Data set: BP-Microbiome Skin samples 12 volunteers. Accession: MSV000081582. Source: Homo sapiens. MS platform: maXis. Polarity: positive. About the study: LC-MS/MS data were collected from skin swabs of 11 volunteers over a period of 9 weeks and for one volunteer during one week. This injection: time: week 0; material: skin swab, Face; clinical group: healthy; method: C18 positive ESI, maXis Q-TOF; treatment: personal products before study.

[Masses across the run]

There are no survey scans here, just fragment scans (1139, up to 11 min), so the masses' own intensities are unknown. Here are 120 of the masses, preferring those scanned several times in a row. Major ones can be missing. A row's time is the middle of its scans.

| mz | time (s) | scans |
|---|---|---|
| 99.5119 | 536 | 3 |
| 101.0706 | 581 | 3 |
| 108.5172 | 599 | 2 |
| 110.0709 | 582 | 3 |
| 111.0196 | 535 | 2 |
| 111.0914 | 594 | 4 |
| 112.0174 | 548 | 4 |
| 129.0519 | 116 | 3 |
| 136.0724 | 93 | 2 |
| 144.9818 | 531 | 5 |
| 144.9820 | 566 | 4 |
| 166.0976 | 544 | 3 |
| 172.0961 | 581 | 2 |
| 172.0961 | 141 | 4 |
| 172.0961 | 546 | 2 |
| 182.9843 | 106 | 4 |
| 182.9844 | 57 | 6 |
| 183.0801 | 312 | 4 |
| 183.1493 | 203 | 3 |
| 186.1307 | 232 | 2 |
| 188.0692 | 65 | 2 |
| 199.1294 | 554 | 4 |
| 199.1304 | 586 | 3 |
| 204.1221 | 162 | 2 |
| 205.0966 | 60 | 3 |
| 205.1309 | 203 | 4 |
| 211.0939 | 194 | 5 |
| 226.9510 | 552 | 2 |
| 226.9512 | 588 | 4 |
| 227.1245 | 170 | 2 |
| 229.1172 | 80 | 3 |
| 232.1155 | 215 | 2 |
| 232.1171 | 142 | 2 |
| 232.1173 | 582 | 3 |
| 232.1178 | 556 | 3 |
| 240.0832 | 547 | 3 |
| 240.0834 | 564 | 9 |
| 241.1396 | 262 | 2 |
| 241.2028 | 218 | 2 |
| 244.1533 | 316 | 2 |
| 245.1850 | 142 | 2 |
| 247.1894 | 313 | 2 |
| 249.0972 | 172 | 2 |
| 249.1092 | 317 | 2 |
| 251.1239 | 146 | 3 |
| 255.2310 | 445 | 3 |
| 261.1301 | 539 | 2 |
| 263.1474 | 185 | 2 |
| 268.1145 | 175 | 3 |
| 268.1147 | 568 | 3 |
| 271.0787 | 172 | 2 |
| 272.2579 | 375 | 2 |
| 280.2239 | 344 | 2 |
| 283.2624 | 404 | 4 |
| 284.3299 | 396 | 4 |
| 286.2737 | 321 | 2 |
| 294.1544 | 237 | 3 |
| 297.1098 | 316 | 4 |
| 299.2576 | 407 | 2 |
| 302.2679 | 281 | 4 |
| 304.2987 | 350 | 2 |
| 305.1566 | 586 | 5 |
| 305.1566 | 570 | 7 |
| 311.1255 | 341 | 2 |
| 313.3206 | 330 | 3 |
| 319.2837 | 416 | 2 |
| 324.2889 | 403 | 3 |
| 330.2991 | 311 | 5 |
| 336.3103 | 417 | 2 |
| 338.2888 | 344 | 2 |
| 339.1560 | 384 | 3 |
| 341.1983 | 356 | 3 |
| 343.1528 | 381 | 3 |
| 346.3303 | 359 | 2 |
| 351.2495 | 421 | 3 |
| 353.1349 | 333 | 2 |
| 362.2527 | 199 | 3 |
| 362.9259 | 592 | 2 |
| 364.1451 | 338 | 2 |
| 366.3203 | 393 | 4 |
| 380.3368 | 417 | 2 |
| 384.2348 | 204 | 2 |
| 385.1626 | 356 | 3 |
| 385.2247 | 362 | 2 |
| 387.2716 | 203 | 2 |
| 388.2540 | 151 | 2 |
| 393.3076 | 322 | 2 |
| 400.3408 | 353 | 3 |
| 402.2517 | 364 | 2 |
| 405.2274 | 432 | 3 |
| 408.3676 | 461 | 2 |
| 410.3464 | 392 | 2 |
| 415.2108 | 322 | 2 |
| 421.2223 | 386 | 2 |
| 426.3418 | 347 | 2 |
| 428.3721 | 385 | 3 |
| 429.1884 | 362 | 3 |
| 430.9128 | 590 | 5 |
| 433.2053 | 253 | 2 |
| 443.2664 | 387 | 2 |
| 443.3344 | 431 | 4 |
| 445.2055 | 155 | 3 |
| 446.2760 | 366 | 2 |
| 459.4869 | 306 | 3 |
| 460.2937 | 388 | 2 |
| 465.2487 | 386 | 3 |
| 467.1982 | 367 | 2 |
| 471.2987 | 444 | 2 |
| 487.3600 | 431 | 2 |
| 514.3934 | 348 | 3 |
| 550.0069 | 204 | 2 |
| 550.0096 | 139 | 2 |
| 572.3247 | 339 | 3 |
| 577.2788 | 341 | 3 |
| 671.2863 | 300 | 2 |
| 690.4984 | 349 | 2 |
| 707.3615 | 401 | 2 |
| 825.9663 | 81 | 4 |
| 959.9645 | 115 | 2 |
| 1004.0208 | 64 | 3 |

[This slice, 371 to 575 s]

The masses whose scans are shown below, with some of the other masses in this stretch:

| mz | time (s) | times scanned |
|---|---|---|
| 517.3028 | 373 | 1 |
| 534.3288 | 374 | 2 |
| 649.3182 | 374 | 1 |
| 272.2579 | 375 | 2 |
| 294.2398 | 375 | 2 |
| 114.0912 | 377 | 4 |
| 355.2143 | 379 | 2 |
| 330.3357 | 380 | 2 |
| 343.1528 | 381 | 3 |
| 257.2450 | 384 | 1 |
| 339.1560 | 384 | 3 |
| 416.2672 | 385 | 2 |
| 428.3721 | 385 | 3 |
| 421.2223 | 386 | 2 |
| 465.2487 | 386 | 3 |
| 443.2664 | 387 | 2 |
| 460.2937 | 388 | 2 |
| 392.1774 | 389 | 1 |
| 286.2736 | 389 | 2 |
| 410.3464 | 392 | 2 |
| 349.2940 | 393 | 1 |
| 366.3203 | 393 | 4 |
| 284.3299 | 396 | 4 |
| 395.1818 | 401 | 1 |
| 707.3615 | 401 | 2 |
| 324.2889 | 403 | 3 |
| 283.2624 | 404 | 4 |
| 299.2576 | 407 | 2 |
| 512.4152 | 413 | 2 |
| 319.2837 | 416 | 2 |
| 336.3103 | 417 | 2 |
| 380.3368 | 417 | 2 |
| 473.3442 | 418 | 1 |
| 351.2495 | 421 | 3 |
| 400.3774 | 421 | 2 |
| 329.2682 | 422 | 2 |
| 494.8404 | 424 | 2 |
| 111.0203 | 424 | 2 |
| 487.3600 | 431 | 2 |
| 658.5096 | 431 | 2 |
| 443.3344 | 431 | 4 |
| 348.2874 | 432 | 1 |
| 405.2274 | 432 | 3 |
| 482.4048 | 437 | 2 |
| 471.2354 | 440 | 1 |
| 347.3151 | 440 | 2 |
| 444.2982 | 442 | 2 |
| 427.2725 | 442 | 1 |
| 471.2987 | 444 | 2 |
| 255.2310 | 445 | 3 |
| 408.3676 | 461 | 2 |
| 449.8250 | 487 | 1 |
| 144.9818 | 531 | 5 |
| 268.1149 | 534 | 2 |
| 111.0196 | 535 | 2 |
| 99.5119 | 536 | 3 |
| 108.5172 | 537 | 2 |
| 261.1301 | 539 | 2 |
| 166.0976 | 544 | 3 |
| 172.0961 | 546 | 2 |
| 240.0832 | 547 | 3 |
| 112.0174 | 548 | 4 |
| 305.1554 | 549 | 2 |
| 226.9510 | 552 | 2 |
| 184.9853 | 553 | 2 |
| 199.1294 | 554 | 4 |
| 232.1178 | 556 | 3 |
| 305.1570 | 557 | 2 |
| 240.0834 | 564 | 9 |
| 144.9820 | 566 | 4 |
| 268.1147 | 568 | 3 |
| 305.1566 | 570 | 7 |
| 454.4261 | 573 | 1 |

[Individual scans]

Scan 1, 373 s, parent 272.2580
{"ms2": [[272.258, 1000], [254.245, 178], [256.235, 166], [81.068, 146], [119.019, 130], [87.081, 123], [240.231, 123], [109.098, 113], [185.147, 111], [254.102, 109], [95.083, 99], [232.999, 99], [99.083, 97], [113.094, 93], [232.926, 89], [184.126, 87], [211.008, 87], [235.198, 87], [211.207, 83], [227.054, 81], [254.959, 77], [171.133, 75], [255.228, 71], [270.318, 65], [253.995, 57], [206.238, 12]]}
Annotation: Assigned ions: 254.245 C16H32NO+, 240.231 C15H30NO+, 211.207 C14H27O+, 87.081 C5H11O+. C16H34NO2+; most likely C16H33NO2 as [M+H]+. No structure assigned.

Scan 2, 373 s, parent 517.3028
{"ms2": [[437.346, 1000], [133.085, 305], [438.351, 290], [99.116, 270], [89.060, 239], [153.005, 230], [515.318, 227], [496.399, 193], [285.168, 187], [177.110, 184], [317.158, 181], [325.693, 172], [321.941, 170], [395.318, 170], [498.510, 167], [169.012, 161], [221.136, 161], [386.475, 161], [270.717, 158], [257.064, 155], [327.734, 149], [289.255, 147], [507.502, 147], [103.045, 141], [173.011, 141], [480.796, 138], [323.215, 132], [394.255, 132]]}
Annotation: Tentative composition C22H41N6O8+. The call may need more than this one scan.

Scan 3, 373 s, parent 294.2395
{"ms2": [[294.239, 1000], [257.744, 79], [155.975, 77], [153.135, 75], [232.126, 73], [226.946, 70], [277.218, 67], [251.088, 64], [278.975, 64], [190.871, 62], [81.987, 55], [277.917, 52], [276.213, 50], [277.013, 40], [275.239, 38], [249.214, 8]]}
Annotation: Elutes with scan 1, and together they fit one molecule, C16H33NO2, as [M+H]+ there and [M+Na]+ here. The ion is then C16H33NNaO2+.

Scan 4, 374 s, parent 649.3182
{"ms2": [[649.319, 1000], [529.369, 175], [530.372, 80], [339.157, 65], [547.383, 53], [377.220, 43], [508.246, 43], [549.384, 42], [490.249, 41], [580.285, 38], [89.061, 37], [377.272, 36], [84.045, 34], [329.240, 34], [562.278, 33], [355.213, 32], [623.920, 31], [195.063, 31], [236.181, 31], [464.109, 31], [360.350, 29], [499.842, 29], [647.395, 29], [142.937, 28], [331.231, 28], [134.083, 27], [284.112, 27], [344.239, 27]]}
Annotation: By mass alone: 89.061 C4H9O2+, 84.045 C4H6NO+. Commonly read as 89.061 (polyethylene glycol unit), 84.045 (glutamate or glutamine fragment), though other structures fit.

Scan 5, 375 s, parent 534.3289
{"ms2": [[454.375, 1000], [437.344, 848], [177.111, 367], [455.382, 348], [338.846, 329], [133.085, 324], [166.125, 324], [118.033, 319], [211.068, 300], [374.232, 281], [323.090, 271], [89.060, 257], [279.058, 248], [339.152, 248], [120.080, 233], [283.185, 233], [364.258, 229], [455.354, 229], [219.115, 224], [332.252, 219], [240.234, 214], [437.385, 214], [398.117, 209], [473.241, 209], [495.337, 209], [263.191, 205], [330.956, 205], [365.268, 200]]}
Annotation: Tentative composition C23H52NO10S+. A better scan would help confirm this.

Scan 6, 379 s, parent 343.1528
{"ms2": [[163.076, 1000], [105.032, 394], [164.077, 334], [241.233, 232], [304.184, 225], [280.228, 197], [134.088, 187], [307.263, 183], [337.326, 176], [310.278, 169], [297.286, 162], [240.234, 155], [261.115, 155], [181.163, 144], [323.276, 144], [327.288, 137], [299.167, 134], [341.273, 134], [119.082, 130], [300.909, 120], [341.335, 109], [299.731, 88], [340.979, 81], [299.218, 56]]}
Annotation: [M+H]+ of C20H22O5; best candidate, uncertain: Di(propylene glycol) dibenzoate, CC(COCC(C)OC(=O)c1ccccc1)OC(=O)c1ccccc1. Much of the strong signal is not assigned to this ion.

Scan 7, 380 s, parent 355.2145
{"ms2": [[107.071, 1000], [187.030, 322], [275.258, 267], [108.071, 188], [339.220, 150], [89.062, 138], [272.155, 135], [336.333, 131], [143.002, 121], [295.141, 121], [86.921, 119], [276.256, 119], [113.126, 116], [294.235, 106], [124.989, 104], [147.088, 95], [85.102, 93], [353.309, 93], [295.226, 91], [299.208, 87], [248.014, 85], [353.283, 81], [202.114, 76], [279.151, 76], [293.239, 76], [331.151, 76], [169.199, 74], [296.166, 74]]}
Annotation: Tentative composition C16H35O6S+.

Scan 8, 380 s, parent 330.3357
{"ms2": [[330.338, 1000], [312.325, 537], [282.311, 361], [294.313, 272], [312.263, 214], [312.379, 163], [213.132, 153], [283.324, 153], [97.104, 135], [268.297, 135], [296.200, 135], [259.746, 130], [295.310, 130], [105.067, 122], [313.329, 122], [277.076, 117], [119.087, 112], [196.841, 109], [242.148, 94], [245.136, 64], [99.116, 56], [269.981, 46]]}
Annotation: Peaks explained: 312.325 C20H42NO+, 294.313 C20H40N+, 99.116 C7H15+. Tentative composition C20H44NO2+.

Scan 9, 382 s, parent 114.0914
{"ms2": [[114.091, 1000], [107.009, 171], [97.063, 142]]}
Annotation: Tentative composition C6H12NO+. A better scan would help confirm this.

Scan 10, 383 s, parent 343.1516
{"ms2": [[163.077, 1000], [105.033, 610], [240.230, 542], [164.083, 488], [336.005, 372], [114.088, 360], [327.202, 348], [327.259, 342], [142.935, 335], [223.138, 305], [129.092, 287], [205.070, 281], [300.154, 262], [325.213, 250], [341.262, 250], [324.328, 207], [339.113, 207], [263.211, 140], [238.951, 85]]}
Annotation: Ion formula C20H23O5+; adduct and structure open. A better scan would help confirm this. Much of the strong signal is not assigned to this ion.

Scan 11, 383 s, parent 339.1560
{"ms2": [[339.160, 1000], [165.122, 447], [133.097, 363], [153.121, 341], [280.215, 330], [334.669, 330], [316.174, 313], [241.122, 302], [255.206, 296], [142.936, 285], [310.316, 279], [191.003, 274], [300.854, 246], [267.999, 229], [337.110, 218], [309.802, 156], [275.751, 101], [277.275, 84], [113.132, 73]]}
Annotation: By mass alone: 165.122 C6H17N2O3+, 113.132 C8H17+.

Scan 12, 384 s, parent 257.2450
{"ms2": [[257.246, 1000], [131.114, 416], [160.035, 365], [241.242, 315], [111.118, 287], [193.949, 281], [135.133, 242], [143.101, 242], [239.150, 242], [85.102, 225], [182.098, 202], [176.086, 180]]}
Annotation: Tentative composition C16H33O2+. A better scan would help confirm this. Much of the strong signal is not assigned to this ion.

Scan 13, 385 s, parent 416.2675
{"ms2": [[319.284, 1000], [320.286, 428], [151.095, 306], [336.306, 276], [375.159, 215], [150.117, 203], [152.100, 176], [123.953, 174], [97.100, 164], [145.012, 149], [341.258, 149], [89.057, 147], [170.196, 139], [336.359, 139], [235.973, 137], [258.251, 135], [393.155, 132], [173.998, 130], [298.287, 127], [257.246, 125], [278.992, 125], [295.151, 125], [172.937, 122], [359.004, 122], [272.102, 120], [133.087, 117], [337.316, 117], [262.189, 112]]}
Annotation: Ion formula C18H42NO7S+; adduct and structure open. A better scan would help confirm this. Much of the strong signal is not assigned to this ion.

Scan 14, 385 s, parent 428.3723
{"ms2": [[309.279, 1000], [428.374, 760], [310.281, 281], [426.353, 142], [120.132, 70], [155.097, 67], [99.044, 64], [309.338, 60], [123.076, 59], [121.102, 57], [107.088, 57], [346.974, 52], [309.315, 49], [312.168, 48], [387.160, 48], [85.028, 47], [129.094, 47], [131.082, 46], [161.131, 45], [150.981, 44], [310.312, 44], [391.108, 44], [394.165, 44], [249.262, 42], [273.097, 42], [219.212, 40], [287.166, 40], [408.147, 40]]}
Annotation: Fragment formulas: 309.315 C21H41O+, 309.279 C20H37O2+, 121.102 C9H13+, 99.044 C5H7O2+. Tentative composition C25H50NO4+.

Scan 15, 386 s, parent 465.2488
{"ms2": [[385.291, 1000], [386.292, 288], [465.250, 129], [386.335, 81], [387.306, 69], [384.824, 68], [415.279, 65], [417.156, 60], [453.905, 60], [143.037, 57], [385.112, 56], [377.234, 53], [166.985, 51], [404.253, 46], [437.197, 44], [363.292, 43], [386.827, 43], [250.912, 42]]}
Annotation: Tentatively CCCCCCCCCCCCOCCOCCOCCOCCOS(=O)(=O)O or a related isomer (C20H42O8S, [M+Na]+). Likely class: Organic sulfuric acids and derivatives. Another ion of the same compound would help confirm this.

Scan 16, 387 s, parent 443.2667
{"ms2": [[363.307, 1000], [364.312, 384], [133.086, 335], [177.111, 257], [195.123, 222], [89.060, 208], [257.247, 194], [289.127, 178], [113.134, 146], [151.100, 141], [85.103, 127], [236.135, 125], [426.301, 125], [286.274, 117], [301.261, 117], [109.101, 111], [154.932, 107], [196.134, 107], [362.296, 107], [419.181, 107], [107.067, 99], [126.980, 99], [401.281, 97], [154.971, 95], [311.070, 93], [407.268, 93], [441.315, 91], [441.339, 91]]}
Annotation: Comes out with scan 15, and the two masses fit one molecule, C20H42O8S, as [M+Na]+ there and [M+H]+ here. The ion is then C20H43O8S+.

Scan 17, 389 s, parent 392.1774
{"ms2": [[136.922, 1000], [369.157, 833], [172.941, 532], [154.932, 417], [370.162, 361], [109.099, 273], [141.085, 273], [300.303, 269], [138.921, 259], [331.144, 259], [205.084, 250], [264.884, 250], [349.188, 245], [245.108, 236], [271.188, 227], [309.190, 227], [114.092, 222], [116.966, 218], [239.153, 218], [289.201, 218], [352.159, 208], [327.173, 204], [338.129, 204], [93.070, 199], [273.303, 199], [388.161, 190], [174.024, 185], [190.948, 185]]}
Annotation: By mass alone: 93.070 C7H9+.

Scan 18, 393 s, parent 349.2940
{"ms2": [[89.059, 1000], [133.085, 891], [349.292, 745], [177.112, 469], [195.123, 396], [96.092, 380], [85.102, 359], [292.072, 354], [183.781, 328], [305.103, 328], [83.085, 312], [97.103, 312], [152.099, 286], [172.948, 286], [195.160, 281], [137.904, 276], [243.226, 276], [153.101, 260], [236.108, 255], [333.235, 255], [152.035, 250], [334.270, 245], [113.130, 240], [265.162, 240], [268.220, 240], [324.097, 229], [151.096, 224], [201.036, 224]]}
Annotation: Tentative composition C19H41O5+. A better scan would help confirm this. Much of the strong signal is not assigned to this ion.

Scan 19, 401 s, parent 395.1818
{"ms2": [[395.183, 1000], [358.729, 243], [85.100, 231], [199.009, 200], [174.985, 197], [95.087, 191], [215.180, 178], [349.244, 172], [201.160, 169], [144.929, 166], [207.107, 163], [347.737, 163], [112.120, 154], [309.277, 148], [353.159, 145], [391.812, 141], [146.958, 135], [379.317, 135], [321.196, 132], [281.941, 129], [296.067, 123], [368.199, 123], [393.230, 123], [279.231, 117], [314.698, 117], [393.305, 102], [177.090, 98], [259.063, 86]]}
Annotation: By mass alone: 95.087 C7H11+, 85.100 C6H13+.

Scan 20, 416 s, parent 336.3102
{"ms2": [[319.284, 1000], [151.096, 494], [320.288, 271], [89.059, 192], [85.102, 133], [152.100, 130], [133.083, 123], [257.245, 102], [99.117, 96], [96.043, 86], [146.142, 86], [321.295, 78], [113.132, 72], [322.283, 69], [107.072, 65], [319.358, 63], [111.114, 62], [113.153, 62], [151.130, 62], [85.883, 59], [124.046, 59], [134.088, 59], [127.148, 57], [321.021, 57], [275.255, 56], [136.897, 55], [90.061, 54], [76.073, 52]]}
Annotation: Fragment formulas: 319.284 C18H39O4+, 151.096 C6H15O4+. [M+NH4]+ of C18H38O4; probably Triethylene Glycol Monododecyl Ether, CCCCCCCCCCCCOCCOCCOCCO or a near isomer. Likely class: Organooxygen compounds.

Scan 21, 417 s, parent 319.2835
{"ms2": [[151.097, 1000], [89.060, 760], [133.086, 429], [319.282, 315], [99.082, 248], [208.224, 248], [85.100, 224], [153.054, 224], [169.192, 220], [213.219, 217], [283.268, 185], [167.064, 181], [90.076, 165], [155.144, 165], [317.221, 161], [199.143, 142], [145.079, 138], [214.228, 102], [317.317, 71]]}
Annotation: Appears at about the same time as scan 20, and the two masses fit one molecule, C18H38O4, as [M+NH4]+ there and [M+H]+ here. So this ion is probably C18H39O4+.
Ranked candidates for C18H38O4 [M+H]+:
  43% Triethylene Glycol Monododecyl Ether, CCCCCCCCCCCCOCCOCCOCCO
  57% none of these

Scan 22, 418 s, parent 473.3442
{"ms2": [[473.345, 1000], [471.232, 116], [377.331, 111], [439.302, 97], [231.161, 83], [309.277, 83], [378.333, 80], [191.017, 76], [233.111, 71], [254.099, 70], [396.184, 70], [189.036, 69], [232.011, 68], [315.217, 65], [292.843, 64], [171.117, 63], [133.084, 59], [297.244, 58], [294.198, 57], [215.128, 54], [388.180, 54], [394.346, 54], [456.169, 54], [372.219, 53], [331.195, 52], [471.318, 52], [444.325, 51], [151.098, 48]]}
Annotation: Ion formula C24H50NaO7+; adduct and structure open. Another ion of the same compound would help confirm this.

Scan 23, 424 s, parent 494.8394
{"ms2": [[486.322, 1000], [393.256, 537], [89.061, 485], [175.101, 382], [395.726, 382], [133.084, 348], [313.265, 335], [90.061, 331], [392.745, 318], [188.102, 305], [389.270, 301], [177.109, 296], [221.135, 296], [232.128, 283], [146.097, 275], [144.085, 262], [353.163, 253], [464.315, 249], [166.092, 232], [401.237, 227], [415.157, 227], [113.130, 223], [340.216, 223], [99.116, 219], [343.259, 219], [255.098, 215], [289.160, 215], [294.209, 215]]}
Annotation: By mass alone: 146.097 C10H12N+, 99.116 C7H15+, 89.061 C4H9O2+. Commonly read as 89.061 (polyethylene glycol unit), though other structures fit.

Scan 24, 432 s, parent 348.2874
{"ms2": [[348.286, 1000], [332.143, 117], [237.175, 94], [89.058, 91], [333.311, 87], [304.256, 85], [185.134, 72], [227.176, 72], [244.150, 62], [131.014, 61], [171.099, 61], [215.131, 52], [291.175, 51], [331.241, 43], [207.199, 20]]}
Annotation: Ion formula C20H39NNaO2+; adduct and structure open. Another ion of the same compound would help confirm this.

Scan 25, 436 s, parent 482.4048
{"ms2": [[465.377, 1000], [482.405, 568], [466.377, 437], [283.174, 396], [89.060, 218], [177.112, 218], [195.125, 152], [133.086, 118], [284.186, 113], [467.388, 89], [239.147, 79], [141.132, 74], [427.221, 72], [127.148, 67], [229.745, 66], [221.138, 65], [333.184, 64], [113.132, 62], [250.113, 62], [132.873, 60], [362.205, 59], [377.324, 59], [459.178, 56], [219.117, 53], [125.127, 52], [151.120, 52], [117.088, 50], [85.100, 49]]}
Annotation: Fragment formulas: 465.377 C25H53O7+, 283.174 C12H27O7+, 239.147 C10H23O6+, 127.148 C9H19+. Ion formula C25H56NO7+; adduct and structure open. Likely class: Organooxygen compounds.

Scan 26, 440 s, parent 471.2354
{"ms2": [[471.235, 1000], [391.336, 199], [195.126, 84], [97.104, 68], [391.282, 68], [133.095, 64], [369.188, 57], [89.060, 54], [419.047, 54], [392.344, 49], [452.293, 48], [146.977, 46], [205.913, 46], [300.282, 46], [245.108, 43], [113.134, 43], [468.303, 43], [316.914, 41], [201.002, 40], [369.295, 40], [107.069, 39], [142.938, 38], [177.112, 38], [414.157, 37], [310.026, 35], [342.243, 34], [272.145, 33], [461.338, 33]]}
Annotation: By mass alone: 107.069 C4H11O3+, 89.060 C4H9O2+. Commonly read as 89.060 (polyethylene glycol unit), though other structures fit.

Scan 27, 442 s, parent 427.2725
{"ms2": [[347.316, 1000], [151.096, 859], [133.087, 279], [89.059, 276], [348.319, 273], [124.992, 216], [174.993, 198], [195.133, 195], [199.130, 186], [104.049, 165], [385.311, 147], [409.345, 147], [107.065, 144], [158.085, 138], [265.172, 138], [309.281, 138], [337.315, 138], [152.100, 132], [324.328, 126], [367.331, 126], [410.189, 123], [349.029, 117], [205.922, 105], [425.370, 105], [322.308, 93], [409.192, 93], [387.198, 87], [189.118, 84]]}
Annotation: Assigned product ions: 347.316 C20H43O4+, 151.096 C6H15O4+, 124.992 C2H5O4S+, 89.059 C4H9O2+. [M+H]+ of C20H42O7S; probably 2-[2-(2-tetradecoxyethoxy)ethoxy]ethyl hydrogen sulfate, CCCCCCCCCCCCCCOCCOCCOCCOS(=O)(=O)O or a near isomer. Much of the strong signal is not assigned to this ion.

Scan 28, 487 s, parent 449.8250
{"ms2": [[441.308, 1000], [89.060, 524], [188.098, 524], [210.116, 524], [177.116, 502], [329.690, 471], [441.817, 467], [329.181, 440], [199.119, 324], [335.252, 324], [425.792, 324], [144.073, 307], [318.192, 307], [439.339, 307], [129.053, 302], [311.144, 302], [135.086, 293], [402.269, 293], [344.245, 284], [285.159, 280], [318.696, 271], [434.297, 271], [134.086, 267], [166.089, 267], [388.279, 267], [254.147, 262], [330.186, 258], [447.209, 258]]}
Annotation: By mass alone: 89.060 C4H9O2+. Commonly read as 89.060 (polyethylene glycol unit), though other structures fit.

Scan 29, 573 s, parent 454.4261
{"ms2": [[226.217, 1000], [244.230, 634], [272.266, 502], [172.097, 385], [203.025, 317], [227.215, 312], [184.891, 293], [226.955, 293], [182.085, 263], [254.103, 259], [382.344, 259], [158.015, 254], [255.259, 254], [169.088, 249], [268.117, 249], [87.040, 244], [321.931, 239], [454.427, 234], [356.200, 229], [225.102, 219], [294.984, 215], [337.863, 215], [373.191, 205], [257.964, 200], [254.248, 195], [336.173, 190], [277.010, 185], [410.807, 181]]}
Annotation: Tentative composition C28H56NO3+. Much of the strong signal is not assigned to this ion.

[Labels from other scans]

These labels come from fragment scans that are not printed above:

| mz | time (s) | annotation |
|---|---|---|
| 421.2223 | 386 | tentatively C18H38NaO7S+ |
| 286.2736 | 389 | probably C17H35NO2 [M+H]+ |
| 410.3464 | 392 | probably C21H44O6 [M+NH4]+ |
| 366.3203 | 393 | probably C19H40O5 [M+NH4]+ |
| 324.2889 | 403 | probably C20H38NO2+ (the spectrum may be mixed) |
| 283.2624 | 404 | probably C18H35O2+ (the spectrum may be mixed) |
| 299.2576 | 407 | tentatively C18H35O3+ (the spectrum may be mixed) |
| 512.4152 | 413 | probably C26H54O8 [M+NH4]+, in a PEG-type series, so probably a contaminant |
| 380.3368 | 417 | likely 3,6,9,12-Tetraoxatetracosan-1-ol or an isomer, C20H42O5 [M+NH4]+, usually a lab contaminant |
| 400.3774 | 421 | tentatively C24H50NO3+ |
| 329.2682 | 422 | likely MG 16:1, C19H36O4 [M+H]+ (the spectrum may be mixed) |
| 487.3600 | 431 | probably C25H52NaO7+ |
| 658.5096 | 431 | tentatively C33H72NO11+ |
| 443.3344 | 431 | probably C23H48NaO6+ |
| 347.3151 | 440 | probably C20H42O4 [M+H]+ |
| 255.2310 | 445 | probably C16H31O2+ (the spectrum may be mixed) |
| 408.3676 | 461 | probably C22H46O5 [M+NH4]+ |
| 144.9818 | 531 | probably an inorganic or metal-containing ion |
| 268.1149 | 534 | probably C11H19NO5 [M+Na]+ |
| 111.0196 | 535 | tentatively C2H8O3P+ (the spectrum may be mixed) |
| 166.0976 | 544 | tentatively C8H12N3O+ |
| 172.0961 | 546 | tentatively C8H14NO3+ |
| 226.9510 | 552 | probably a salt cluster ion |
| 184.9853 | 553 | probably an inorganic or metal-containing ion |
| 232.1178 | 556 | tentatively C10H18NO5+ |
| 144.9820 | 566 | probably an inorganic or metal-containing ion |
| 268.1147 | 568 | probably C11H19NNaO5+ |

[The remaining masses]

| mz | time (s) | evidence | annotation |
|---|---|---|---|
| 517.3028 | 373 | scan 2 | tentatively C22H41N6O8+ |
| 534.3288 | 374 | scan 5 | tentatively C23H52NO10S+, in a PEG-type series, so probably a contaminant |
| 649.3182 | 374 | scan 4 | no label |
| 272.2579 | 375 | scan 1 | probably C16H33NO2 [M+H]+ |
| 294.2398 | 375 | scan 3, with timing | probably [M+Na]+ of the molecule that gives 272.2579 (C16H33NO2) |
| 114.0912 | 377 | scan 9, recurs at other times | tentatively C6H12NO+ (perhaps background, or a peak's tail) |
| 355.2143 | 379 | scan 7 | tentatively C16H35O6S+ |
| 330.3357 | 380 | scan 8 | tentatively C20H44NO2+ |
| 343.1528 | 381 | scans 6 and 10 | tentatively Di(propylene glycol) dibenzoate, C20H22O5 [M+H]+ (the spectrum may be mixed), usually a lab contaminant |
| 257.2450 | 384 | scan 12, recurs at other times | tentatively C16H33O2+ (the spectrum may be mixed) (perhaps background, or a peak's tail) |
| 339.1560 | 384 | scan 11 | no label |
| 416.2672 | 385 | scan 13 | probably C18H42NO7S+ (the spectrum may be mixed) |
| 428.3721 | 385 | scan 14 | tentatively C25H50NO4+ |
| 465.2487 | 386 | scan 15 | tentatively CCCCCCCCCCCCOCCOCCOCCOCCOS(=O)(=O)O or an isomer, C20H42O8S [M+Na]+, usually a lab contaminant |
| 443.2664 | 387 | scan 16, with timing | probably [M+H]+ of the molecule that gives 465.2487 (tentatively CCCCCCCCCCCCOCCOCCOCCOCCOS(=O)(=O)O or an isomer), usually a lab contaminant |
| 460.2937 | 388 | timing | probably [M+NH4]+ of the molecule that gives 465.2487 (tentatively CCCCCCCCCCCCOCCOCCOCCOCCOS(=O)(=O)O or an isomer), usually a lab contaminant |
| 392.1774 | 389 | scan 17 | no label |
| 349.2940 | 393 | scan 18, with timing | probably [M+H]+ of the molecule that gives 366.3203 (C19H40O5) |
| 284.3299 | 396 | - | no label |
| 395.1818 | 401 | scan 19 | no label |
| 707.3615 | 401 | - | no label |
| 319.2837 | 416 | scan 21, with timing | probably [M+H]+ of the molecule that gives 336.3103 (likely Triethylene Glycol Monododecyl Ether or an isomer), usually a lab contaminant |
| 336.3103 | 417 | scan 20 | likely Triethylene Glycol Monododecyl Ether or an isomer, C18H38O4 [M+NH4]+, usually a lab contaminant |
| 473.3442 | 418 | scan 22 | probably C24H50NaO7+ |
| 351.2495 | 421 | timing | probably [M+Na]+ of the molecule that gives 329.2682 (likely MG 16:1) |
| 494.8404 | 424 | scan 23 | no label |
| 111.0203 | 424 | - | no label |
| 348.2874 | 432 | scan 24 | probably C20H39NNaO2+ |
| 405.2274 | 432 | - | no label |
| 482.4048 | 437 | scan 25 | C25H56NO7+, in a PEG-type series, so probably a contaminant |
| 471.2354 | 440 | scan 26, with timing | probably [M+2Na-H]+ of the molecule that gives 427.2725 (C20H42O7S), usually a lab contaminant |
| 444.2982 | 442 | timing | probably [M+NH4]+ of the molecule that gives 427.2725 (C20H42O7S), usually a lab contaminant |
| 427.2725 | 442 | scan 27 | likely 2-[2-(2-tetradecoxyethoxy)ethoxy]ethyl hydrogen sulfate or an isomer, C20H42O7S [M+H]+ (the spectrum may be mixed), usually a lab contaminant |
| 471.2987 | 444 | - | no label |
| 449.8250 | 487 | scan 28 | no label |
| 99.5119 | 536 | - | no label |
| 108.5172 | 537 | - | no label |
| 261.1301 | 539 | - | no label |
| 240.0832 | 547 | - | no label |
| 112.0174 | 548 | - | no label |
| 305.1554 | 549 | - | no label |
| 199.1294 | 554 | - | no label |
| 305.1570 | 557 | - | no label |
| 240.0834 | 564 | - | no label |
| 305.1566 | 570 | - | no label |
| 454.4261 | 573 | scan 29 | tentatively C28H56NO3+ (the spectrum may be mixed) |

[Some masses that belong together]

- At 375 s, 2 masses probably come from one molecule, C16H33NO2: 272.2579 [M+H]+ and 294.2398 [M+Na]+.
- At 386 s, 3 masses probably come from one molecule, tentatively CCCCCCCCCCCCOCCOCCOCCOCCOS(=O)(=O)O or an isomer (C20H42O8S), usually a lab contaminant: 465.2487 [M+Na]+, 443.2664 [M+H]+ and 460.2937 [M+NH4]+.
- At 393 s, 2 masses probably come from one molecule, C19H40O5: 366.3203 [M+NH4]+ and 349.2940 [M+H]+.
- At 417 s, 2 masses probably come from one molecule, likely Triethylene Glycol Monododecyl Ether or an isomer (C18H38O4), usually a lab contaminant: 336.3103 [M+NH4]+ and 319.2837 [M+H]+.
- At 422 s, 2 masses probably come from one molecule, likely MG 16:1 (C19H36O4): 329.2682 [M+H]+ and 351.2495 [M+Na]+.
- At 442 s, 3 masses probably come from one molecule, likely 2-[2-(2-tetradecoxyethoxy)ethoxy]ethyl hydrogen sulfate or an isomer (C20H42O7S), usually a lab contaminant: 427.2725 [M+H]+, 444.2982 [M+NH4]+ and 471.2354 [M+2Na-H]+.